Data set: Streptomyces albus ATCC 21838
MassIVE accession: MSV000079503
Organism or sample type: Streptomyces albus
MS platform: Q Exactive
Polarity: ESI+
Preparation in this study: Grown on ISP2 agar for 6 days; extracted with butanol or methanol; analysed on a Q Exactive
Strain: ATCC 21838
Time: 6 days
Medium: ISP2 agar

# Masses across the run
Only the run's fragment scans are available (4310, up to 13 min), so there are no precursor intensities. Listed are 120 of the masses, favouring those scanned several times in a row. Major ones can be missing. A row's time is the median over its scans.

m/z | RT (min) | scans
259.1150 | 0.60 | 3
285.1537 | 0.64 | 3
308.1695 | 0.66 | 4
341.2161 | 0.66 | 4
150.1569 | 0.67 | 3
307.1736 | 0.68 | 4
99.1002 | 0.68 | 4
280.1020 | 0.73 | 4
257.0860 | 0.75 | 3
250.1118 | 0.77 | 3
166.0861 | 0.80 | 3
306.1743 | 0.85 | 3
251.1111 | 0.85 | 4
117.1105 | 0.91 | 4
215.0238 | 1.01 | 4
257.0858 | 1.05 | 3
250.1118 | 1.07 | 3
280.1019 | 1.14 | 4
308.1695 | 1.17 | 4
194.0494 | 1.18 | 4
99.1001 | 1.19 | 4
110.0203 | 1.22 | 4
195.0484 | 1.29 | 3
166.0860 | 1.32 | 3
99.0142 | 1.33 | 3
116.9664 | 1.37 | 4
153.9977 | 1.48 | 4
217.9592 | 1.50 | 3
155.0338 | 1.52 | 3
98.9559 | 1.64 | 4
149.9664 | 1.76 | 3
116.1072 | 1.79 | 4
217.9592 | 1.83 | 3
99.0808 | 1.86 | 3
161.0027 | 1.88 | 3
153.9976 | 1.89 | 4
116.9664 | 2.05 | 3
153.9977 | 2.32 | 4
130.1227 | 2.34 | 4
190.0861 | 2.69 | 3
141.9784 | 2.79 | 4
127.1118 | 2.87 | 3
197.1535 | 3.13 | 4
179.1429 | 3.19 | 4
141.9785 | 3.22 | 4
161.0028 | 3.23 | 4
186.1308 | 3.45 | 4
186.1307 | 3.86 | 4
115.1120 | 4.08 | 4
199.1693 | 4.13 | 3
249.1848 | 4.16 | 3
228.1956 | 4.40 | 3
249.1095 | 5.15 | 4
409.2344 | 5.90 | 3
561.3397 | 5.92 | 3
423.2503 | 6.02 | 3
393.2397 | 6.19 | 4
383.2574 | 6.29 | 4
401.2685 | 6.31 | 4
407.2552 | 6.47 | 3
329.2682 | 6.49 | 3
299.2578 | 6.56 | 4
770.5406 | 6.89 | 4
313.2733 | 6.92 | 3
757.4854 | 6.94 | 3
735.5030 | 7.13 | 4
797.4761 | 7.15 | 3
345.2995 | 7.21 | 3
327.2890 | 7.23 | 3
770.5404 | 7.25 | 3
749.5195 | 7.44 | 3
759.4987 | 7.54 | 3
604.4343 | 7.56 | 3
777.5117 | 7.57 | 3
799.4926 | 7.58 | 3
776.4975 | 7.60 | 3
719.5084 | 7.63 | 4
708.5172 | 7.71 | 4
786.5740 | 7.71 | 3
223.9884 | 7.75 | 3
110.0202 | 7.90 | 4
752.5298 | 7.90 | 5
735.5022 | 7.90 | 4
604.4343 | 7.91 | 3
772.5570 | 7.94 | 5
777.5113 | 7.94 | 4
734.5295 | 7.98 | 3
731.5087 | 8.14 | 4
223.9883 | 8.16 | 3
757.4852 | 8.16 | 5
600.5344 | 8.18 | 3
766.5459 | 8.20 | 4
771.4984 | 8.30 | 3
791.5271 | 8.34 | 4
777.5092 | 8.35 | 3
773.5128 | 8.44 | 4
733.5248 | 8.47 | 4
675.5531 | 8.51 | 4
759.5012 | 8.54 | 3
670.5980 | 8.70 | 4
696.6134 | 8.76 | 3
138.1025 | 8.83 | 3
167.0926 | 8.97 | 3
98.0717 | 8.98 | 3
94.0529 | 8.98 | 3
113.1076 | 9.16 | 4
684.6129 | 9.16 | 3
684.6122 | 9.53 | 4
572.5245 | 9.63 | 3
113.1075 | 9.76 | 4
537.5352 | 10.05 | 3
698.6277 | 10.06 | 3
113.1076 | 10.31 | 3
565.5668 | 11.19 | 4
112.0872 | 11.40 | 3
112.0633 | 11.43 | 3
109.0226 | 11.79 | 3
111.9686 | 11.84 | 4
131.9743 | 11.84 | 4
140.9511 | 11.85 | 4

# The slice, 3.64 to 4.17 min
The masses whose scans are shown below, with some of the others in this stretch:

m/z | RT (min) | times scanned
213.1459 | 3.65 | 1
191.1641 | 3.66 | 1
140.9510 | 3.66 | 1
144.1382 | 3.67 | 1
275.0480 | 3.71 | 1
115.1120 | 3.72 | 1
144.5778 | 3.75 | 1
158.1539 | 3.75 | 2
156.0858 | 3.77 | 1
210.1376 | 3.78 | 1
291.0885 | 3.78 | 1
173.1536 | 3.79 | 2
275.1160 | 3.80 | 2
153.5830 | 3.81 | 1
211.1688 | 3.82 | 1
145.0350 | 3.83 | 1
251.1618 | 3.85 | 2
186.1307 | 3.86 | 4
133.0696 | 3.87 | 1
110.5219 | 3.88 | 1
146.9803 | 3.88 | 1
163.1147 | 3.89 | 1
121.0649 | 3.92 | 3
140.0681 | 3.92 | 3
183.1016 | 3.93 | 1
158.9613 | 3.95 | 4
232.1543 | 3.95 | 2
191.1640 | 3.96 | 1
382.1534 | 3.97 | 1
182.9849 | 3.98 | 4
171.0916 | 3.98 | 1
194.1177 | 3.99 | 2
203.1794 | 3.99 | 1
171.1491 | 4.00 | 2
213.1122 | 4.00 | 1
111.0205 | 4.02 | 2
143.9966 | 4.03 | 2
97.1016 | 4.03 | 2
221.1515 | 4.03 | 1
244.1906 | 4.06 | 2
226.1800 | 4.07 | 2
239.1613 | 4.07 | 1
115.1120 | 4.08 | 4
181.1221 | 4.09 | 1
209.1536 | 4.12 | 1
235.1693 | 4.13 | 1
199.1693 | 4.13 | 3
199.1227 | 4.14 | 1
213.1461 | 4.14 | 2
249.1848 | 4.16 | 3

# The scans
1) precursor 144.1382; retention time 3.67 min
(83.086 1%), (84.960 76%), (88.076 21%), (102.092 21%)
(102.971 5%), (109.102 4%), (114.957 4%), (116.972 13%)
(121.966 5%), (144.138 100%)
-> Ion C8H18NO+, likely [M+H]+ of C8H17NO; structure open.

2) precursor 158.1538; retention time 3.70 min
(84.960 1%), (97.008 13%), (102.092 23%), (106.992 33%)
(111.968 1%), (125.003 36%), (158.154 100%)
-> Ion C9H20NO+, likely [M+H]+ of C9H19NO; structure open.

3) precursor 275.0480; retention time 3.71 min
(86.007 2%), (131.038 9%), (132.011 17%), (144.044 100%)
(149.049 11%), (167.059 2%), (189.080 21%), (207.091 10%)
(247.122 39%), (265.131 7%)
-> Ion formula probably C13H11N2O3S+.
Candidates for C13H10N2O3S [M+H]+, with the chance of each:
- 0.10 Indolokine A4, O=C(C1=NC(C(=O)O)CS1)c1c[nH]c2ccccc12
- 0.90 something else
Assigned peaks:
- 189.080 = C11H11NO2+•
- 144.044 = C9H6NO+
- 132.011 = C4H6NO2S+

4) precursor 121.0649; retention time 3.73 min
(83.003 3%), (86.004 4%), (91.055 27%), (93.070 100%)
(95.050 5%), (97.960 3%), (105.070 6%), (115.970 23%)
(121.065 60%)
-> Composition C8H9O+; not identified further. Class: Benzene and substituted derivatives.
Assigned peaks:
- 121.065 = C8H9O+ (precursor)
- 95.050 = C6H7O+
- 93.070 = C7H9+
- 91.055 = C7H7+

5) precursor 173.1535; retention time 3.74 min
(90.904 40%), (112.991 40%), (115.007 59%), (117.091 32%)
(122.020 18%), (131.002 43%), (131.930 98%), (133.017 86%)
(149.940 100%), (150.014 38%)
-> Ion formula probably C10H21O2+. Much of the strong signal is not assigned to this ion.

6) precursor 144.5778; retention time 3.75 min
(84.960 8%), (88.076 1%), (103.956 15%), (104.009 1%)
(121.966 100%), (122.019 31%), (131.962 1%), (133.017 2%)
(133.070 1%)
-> Likely inorganic or metal-containing ion.

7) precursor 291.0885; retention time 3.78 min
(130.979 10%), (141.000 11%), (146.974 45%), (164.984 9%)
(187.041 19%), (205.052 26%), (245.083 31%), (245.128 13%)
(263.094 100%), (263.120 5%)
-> Neutral losses: CO to 263.094, CH2O2 to 245.083.

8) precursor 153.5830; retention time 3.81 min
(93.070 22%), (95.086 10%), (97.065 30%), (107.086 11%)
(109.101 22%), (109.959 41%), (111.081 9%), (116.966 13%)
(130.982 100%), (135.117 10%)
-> No confident match or formula.

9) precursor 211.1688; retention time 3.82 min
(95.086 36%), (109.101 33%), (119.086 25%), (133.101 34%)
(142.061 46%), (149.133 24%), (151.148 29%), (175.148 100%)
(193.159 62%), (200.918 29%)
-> Composition C13H23O2+; not identified further.
Assigned peaks:
- 193.159 = C13H21O+
- 175.148 = C13H19+
- 151.148 = C11H19+
- 149.133 = C11H17+
- 133.101 = C10H13+
- 109.101 = C8H13+
- 95.086 = C7H11+

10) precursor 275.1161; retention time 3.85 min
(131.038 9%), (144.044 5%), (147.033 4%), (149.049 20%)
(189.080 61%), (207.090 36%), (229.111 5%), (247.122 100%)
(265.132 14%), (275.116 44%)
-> Likely calcium adduct ion: CaC11H23O5+.

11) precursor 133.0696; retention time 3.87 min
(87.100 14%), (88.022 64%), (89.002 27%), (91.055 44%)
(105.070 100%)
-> Unassigned.

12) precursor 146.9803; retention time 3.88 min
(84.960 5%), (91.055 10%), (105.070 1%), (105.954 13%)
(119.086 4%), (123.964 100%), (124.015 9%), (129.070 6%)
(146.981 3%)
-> No annotation.

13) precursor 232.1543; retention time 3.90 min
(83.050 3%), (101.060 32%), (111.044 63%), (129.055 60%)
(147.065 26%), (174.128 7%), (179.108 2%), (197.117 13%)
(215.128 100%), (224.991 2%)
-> Composition C11H22NO4+; not identified further.
Assigned peaks:
- 215.128 = C11H19O4+
- 197.117 = C11H17O3+
- 147.065 = C6H11O4+
- 129.055 = C6H9O3+
- 111.044 = C6H7O2+
- 101.060 = C5H9O2+

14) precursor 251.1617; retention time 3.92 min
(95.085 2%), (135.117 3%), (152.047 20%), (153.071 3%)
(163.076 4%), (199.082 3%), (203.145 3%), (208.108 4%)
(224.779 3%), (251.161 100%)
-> Small ions: 95.085 C7H11+.

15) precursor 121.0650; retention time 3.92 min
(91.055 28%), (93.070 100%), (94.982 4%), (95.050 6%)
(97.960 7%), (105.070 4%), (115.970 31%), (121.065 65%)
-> Composition C8H9O+; not identified further.
Assigned peaks:
- 121.065 = C8H9O+ (precursor)
- 95.050 = C6H7O+
- 93.070 = C7H9+
- 91.055 = C7H7+

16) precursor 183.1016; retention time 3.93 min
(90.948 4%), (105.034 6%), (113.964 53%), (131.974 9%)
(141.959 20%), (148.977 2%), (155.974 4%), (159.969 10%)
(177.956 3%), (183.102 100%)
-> Likely inorganic or metal-containing ion.

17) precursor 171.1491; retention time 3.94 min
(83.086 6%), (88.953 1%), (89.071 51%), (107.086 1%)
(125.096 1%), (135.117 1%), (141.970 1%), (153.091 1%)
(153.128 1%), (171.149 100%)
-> Ion C9H19N2O+, likely [M+H]+ of C9H18N2O; structure open.
Candidates for C9H18N2O [M+H]+, with the chance of each:
- 0.10 3-Cyclohexyl-1,1-dimethylurea, CN(C)C(=O)NC1CCCCC1
- 0.90 something else
Assigned peaks:
- 171.149 = C9H19N2O+ (precursor)
- 89.071 = C3H9N2O+
- 83.086 = C6H11+

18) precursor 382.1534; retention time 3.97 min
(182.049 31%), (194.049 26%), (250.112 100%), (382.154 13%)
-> [M+H]+ of C16H23N5O4S, probably CSc1nc(NCC=C(C)C)c2ncn(C3OC(CO)C(O)C3O)c2n1. Class: Purine nucleosides.
Candidates for C16H23N5O4S [M+H]+, with the chance of each:
- 0.74 CSc1nc(NCC=C(C)C)c2ncn(C3OC(CO)C(O)C3O)c2n1
- 0.26 something else

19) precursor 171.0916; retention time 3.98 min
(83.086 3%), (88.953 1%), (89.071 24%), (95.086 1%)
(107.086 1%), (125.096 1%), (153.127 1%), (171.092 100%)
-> Unknown.

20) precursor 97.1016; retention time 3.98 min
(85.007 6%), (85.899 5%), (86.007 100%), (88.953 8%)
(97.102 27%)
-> Ion formula probably C7H13+. Possibly formed in the source.

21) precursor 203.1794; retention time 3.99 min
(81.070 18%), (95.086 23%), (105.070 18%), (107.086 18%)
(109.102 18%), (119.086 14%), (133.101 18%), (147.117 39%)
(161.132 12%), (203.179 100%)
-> Composition C15H23+; not identified further.
Assigned peaks:
- 203.179 = C15H23+ (precursor)
- 161.132 = C12H17+
- 147.117 = C11H15+
- 133.101 = C10H13+
- 119.086 = C9H11+
- 109.102 = C8H13+
- 107.086 = C8H11+
- 105.070 = C8H9+
- 95.086 = C7H11+
- 81.070 = C6H9+

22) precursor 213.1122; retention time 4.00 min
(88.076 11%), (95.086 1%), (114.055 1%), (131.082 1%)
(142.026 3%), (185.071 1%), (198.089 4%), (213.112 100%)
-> Ion formula probably C11H17O4+. The call may need more than this one scan.

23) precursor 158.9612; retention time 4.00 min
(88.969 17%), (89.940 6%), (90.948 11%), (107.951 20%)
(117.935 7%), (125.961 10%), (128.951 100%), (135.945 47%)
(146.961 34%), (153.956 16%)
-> Likely inorganic or metal-containing ion.

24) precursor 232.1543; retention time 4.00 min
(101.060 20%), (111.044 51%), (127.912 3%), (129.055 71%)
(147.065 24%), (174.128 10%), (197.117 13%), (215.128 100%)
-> Composition C11H22NO4+; not identified further.
Assigned peaks:
- 215.128 = C11H19O4+
- 197.117 = C11H17O3+
- 147.065 = C6H11O4+
- 129.055 = C6H9O3+
- 111.044 = C6H7O2+
- 101.060 = C5H9O2+

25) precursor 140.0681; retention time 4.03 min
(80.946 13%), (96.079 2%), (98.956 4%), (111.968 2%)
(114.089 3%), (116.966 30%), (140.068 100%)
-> Likely inorganic or metal-containing ion.

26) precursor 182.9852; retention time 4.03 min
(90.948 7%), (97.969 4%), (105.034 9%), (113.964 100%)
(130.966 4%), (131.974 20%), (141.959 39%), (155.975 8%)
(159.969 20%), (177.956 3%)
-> Likely inorganic or metal-containing ion.

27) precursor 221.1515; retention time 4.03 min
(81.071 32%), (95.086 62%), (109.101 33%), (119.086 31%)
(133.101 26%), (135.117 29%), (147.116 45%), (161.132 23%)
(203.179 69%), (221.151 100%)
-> Ion C12H22NaO2+, likely [M+Na]+ of C12H22O2; structure open. Another ion of the same compound would help confirm this.
Assigned peaks:
- 221.151 = C12H22NaO2+ (precursor)
- 161.132 = C12H17+
- 147.116 = C11H15+
- 135.117 = C10H15+
- 133.101 = C10H13+
- 119.086 = C9H11+
- 109.101 = C8H13+
- 95.086 = C7H11+
- 81.071 = C6H9+

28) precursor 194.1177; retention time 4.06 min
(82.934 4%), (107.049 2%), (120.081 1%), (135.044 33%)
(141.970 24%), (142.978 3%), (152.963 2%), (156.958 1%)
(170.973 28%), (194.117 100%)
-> Ion formula probably C11H16NO2+. This scan alone may not settle the call.

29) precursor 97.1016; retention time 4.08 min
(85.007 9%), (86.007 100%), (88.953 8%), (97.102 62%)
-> Ion formula probably C7H13+. Possibly formed in the source.

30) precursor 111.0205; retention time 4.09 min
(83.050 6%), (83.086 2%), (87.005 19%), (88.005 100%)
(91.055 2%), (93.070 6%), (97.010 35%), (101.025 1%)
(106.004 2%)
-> No confident match or formula.

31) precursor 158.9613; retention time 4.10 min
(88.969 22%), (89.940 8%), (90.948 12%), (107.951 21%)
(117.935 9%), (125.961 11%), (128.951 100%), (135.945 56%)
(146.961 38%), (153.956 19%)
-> Likely salt cluster ion.

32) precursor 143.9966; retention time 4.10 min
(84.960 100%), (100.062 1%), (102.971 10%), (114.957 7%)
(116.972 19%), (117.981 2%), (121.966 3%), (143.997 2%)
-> Likely inorganic or metal-containing ion.

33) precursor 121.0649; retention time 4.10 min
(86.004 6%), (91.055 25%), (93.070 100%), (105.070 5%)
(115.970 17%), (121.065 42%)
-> Composition C8H9O+; not identified further. Class: Benzene and substituted derivatives.
Assigned peaks:
- 121.065 = C8H9O+ (precursor)
- 93.070 = C7H9+
- 91.055 = C7H7+

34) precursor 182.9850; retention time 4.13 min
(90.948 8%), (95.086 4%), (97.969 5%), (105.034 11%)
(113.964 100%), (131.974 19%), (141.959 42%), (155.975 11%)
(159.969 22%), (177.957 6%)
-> Likely inorganic or metal-containing ion.

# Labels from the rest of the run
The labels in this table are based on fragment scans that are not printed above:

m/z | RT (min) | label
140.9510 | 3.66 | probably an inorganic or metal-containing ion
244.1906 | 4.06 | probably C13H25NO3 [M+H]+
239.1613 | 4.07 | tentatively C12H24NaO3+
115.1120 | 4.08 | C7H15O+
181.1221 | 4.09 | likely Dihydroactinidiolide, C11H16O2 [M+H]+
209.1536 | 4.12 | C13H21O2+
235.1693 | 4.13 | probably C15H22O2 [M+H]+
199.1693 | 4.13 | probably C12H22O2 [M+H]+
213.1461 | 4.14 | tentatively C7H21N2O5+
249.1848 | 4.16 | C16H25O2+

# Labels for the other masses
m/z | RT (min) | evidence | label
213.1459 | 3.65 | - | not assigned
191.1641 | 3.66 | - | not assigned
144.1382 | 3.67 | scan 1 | probably C8H17NO [M+H]+
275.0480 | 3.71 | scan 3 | tentatively C13H11N2O3S+
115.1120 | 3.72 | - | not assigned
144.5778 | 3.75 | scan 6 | probably an inorganic or metal-containing ion
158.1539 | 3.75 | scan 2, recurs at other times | probably C9H19NO [M+H]+ (perhaps background, or a peak's tail)
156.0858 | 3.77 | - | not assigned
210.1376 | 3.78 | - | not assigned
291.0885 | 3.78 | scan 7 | not assigned
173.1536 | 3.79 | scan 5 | tentatively C10H21O2+ (the spectrum may be mixed)
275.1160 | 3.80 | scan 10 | probably a calcium adduct ion
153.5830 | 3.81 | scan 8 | not assigned
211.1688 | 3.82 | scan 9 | C13H23O2+
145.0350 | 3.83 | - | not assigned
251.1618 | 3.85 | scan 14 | not assigned
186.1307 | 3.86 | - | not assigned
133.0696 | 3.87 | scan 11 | not assigned
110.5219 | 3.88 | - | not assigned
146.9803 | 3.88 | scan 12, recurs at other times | not assigned (perhaps background, or a peak's tail)
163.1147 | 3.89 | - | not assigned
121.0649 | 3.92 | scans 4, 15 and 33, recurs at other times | C8H9O+ (perhaps background, or a peak's tail)
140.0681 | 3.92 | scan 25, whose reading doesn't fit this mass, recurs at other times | not assigned (perhaps background, or a peak's tail)
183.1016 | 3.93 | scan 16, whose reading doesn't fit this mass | not assigned
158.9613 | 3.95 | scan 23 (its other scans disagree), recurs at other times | probably an inorganic or metal-containing ion (perhaps background, or a peak's tail)
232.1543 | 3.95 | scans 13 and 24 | C11H22NO4+
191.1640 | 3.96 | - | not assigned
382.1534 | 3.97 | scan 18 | likely CSc1nc(NCC=C(C)C)c2ncn(C3OC(CO)C(O)C3O)c2n1, C16H23N5O4S [M+H]+
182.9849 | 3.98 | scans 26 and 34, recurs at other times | probably an inorganic or metal-containing ion (perhaps background, or a peak's tail)
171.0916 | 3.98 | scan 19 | not assigned
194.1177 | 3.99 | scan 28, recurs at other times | tentatively C11H16NO2+ (perhaps background, or a peak's tail)
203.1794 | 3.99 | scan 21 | C15H23+
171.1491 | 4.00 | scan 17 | probably C9H18N2O [M+H]+
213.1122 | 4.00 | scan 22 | tentatively C11H17O4+
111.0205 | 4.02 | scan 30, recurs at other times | not assigned (perhaps background, or a peak's tail)
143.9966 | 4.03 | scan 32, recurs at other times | probably an inorganic or metal-containing ion (perhaps background, or a peak's tail)
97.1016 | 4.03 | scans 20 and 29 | tentatively C7H13+
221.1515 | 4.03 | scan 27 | probably C12H22O2 [M+Na]+
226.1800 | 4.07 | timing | probably [M+H-H2O]+ of the molecule that gives 244.1906 (C13H25NO3)
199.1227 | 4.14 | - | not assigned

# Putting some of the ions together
- At 4.06 min, 2 masses probably come from one molecule, C13H25NO3: 244.1906 [M+H]+ and 226.1800 [M+H-H2O]+.